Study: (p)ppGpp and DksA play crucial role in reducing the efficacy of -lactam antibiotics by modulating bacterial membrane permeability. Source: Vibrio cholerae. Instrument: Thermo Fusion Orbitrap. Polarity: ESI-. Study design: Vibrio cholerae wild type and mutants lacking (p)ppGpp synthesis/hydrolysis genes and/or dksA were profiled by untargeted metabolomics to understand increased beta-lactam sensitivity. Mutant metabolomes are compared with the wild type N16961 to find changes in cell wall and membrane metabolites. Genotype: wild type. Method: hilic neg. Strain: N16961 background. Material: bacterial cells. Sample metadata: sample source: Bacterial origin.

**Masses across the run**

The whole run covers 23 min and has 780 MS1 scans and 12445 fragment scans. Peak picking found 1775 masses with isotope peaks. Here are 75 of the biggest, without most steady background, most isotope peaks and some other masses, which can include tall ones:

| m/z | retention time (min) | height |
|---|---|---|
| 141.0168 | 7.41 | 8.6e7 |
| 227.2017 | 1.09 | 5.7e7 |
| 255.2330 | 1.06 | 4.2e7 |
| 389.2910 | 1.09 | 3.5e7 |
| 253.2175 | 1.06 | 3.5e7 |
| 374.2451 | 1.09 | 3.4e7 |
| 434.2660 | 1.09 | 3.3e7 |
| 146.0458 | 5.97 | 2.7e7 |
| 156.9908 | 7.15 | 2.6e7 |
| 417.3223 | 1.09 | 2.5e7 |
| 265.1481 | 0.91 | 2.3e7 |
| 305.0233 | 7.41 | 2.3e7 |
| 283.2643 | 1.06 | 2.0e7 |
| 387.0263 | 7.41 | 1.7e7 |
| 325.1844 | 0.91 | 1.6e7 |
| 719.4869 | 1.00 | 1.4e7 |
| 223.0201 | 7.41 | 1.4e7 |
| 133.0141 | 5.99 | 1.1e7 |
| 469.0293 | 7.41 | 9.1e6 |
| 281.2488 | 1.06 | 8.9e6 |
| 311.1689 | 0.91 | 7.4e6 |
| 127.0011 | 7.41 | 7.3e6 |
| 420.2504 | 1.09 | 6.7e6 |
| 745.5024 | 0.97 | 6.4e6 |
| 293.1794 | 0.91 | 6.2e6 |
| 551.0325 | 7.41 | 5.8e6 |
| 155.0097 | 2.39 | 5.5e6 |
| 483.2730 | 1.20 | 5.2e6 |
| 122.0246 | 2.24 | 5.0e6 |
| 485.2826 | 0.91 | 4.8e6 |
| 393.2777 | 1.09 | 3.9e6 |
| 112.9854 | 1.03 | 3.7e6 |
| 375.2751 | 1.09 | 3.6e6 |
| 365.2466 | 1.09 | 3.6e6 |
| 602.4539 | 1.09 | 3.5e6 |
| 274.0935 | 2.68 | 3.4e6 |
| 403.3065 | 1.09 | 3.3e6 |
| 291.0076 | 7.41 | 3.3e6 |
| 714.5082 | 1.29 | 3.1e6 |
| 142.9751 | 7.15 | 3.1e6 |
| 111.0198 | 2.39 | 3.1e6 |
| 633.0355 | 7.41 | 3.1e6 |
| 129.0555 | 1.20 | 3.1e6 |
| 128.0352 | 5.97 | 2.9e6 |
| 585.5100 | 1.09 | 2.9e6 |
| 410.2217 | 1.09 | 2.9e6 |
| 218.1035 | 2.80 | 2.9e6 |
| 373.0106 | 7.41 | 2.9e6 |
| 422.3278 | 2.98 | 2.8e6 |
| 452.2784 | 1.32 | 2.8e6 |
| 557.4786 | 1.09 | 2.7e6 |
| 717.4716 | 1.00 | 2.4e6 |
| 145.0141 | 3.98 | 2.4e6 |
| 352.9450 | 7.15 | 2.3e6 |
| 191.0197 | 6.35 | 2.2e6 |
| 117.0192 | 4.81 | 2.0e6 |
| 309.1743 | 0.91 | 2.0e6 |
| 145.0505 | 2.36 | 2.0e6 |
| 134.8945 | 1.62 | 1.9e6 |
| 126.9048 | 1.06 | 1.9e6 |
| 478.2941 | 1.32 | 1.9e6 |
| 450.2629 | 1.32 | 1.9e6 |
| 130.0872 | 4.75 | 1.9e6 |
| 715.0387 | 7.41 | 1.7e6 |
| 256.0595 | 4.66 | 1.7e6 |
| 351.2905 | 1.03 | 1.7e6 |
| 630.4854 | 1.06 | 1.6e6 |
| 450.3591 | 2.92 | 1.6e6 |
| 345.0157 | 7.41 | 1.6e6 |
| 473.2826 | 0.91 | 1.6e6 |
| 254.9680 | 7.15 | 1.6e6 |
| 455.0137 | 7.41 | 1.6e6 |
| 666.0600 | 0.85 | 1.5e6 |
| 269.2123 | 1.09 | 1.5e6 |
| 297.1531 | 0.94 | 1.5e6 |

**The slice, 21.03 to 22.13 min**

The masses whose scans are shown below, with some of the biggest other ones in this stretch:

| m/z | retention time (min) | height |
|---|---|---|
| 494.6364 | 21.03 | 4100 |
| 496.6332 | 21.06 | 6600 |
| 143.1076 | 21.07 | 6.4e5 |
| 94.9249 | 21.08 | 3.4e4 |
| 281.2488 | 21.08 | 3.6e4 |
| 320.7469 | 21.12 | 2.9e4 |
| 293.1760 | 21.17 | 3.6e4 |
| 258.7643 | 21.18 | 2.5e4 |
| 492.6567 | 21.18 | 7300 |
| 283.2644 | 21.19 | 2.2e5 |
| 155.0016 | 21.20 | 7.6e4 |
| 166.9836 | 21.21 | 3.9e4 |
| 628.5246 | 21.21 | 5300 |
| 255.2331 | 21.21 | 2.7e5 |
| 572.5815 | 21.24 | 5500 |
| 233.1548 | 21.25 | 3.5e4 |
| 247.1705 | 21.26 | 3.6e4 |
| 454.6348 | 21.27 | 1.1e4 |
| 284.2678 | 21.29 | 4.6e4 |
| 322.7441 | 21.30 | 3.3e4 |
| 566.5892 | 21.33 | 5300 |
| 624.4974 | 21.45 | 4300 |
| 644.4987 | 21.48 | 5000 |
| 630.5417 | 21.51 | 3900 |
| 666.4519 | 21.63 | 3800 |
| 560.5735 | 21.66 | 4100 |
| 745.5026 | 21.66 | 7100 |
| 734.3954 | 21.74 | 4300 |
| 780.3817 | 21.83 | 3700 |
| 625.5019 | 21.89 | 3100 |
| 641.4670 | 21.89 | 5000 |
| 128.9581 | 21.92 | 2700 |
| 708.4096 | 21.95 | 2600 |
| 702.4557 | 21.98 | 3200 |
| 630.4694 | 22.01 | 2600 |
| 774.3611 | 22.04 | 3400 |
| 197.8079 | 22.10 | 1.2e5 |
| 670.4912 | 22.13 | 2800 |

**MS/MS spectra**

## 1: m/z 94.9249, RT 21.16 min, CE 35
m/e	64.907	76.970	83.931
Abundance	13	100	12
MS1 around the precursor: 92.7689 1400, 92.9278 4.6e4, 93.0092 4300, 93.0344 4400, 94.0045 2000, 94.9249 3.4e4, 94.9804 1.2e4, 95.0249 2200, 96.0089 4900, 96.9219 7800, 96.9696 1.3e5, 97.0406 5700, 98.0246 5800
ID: Reads as inorganic or metal-containing ion. This scan alone may not settle the call.

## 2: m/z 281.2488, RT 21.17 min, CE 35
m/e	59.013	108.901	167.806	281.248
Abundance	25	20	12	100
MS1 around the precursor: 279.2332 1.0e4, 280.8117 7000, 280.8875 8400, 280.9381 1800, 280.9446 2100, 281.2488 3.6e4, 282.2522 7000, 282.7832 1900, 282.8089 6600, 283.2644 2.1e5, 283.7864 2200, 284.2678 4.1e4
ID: Tentative composition C18H33O2-.

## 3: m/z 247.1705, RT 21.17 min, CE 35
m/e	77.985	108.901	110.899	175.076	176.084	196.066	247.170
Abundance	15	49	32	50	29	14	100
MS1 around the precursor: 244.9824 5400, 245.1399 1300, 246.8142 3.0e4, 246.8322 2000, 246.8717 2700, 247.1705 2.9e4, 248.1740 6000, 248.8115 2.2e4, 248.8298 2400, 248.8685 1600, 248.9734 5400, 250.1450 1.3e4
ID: Tentative composition C16H23O2-. The spectrum may be mixed.

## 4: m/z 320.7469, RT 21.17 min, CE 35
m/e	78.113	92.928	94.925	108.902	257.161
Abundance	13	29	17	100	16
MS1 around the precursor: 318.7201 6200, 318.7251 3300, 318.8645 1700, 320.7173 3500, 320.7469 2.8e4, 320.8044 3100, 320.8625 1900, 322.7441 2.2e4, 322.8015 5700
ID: Reads as inorganic or metal-containing ion. This scan alone may not settle the call.

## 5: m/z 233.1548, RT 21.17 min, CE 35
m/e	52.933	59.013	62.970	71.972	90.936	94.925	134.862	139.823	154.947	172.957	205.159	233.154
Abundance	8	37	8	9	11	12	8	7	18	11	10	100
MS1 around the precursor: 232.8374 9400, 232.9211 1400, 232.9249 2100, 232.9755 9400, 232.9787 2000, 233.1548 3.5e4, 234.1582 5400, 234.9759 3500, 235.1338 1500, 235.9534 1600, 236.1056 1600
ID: Tentative composition C15H21O2-. This scan alone may not settle the call.

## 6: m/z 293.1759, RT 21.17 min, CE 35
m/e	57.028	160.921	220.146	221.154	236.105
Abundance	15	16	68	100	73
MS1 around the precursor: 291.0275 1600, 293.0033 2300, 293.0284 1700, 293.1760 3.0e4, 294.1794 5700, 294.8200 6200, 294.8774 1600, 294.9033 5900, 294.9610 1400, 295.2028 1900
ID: Ranked ion formulas (unconfirmed): C17H25O4- 0.90.

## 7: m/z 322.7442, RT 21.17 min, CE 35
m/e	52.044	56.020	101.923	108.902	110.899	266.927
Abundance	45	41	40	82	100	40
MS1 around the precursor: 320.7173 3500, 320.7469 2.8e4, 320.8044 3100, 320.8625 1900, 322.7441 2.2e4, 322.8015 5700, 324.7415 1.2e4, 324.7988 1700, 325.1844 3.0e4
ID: Reads as inorganic or metal-containing ion.

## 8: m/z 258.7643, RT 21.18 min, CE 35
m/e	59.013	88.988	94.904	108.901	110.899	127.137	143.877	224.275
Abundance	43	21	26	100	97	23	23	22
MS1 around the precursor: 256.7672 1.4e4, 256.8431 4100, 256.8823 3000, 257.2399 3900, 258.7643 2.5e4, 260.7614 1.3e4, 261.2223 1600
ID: Reads as inorganic or metal-containing ion. This scan alone may not settle the call.

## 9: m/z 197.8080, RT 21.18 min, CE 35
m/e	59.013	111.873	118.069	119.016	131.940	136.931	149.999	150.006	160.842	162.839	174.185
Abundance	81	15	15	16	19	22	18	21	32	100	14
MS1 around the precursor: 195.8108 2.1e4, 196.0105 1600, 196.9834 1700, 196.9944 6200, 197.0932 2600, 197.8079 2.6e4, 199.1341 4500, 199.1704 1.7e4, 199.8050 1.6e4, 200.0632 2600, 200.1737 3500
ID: Reads as inorganic or metal-containing ion. This scan alone may not settle the call.

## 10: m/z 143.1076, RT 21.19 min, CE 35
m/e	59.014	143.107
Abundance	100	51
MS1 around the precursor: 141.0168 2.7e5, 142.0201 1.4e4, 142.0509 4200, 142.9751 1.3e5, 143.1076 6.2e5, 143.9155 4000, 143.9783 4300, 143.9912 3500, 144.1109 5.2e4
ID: Likely formula C8H16O2 ([M-H]-, ion C8H15O2-).
Candidates for C8H16O2 [M-H]-, with the chance of each: Hexyl acetate, CCCCCCOC(C)=O: 25%; none of these: 75%
Fragment ions: 143.107 = C8H15O2- (precursor); 59.014 = C2H3O2- loss of C6H12

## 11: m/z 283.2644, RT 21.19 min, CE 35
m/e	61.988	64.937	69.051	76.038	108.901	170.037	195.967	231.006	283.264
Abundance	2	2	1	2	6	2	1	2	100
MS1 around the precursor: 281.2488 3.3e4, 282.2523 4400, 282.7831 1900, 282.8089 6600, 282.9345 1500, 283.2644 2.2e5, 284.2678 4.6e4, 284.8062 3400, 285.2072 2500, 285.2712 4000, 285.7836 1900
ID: Tentative composition C18H35O2-.

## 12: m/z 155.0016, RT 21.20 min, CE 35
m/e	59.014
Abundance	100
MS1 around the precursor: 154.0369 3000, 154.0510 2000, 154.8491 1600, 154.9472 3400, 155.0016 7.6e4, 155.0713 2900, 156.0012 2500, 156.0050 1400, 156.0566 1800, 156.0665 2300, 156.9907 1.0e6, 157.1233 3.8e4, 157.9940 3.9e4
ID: Tentative composition C3H7O5S-. This spectrum alone may not be enough to confirm it.
Candidates for C3H8O5S [M-H]-, with the chance of each: LLQ, O=S(=O)(O)CC(O)CO: 45%; 2,2-dihydroxypropane-1-sulfonic acid, CC(O)(O)CS(=O)(=O)O: 3%; none of these: 52%
Fragment ions: 59.014 = C2H3O2- loss of CH4O3S

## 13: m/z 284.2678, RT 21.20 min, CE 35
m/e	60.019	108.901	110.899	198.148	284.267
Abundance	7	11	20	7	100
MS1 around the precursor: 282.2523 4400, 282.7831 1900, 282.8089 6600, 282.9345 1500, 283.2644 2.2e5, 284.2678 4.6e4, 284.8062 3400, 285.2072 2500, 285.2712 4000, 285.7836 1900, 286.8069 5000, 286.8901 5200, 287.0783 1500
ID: Tentative composition C18H35O2-. The selected precursor is its M+1 isotope peak.

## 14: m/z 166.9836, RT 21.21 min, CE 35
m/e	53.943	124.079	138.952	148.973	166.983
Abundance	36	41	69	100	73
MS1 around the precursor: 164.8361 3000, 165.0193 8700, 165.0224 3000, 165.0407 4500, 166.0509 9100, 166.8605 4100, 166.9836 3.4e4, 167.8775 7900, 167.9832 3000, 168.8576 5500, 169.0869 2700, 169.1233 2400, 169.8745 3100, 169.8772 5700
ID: Reads as inorganic or metal-containing ion.

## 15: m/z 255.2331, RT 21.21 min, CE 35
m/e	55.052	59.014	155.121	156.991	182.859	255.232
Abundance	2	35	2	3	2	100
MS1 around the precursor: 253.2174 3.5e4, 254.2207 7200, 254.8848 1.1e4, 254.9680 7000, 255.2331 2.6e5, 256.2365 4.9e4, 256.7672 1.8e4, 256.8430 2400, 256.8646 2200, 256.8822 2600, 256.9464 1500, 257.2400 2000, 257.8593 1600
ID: Likely formula C16H32O2 ([M-H]-, ion C16H31O2-).
Candidates for C16H32O2 [M-H]-, with the chance of each: tetradecan-2-yl acetate, CCCCCCCCCCCCC(C)OC(C)=O: 9%; Tetradecyl acetate, CCCCCCCCCCCCCCOC(C)=O: 7%; tetradecan-6-yl acetate, CCCCCCCCC(CCCCC)OC(C)=O: 6%; tetradecan-7-yl acetate, CCCCCCCC(CCCCCC)OC(C)=O: 6%; none of these: 72%
Fragment ions: 255.232 = C16H31O2- (precursor); 59.014 = C2H3O2-

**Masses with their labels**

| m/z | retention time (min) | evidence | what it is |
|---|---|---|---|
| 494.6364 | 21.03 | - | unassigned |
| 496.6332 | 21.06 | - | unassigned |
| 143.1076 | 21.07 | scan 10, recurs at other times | probably C8H16O2 [M-H]- (perhaps background, or a peak's tail) |
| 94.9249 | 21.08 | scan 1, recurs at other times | probably an inorganic or metal-containing ion (perhaps background, or a peak's tail) |
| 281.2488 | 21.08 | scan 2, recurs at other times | tentatively C18H33O2- (perhaps background, or a peak's tail) |
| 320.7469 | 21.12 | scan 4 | probably an inorganic or metal-containing ion |
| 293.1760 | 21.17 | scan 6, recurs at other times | unassigned (perhaps background, or a peak's tail) |
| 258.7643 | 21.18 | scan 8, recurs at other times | probably an inorganic or metal-containing ion (perhaps background, or a peak's tail) |
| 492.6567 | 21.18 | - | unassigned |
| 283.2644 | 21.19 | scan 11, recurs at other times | tentatively C18H35O2- (perhaps background, or a peak's tail) |
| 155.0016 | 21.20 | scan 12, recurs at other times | tentatively C3H7O5S- (perhaps background, or a peak's tail) |
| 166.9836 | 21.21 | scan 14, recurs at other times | probably an inorganic or metal-containing ion (perhaps background, or a peak's tail) |
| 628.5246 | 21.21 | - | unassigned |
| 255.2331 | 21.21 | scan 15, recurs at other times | probably C16H32O2 [M-H]- (perhaps background, or a peak's tail) |
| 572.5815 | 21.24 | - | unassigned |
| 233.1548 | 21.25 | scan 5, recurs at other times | tentatively C15H21O2- (perhaps background, or a peak's tail) |
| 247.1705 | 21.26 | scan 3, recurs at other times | tentatively C16H23O2- (the spectrum may be mixed) (perhaps background, or a peak's tail) |
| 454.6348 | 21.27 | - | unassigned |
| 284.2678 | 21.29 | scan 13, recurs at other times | perhaps an isotope peak of C18H35O2- (perhaps background, or a peak's tail) |
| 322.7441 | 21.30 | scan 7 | probably an inorganic or metal-containing ion |
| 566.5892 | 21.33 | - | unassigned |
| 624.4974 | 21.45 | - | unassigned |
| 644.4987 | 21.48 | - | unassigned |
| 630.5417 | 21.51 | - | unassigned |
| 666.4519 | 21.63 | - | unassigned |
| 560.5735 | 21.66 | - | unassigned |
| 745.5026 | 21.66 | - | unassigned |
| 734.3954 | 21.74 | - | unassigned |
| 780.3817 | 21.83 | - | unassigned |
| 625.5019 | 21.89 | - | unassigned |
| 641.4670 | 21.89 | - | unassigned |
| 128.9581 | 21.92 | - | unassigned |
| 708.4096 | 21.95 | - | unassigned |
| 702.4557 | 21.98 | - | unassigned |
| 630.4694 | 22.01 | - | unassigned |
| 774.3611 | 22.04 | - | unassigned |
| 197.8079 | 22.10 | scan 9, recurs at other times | probably an inorganic or metal-containing ion (perhaps background, or a peak's tail) |
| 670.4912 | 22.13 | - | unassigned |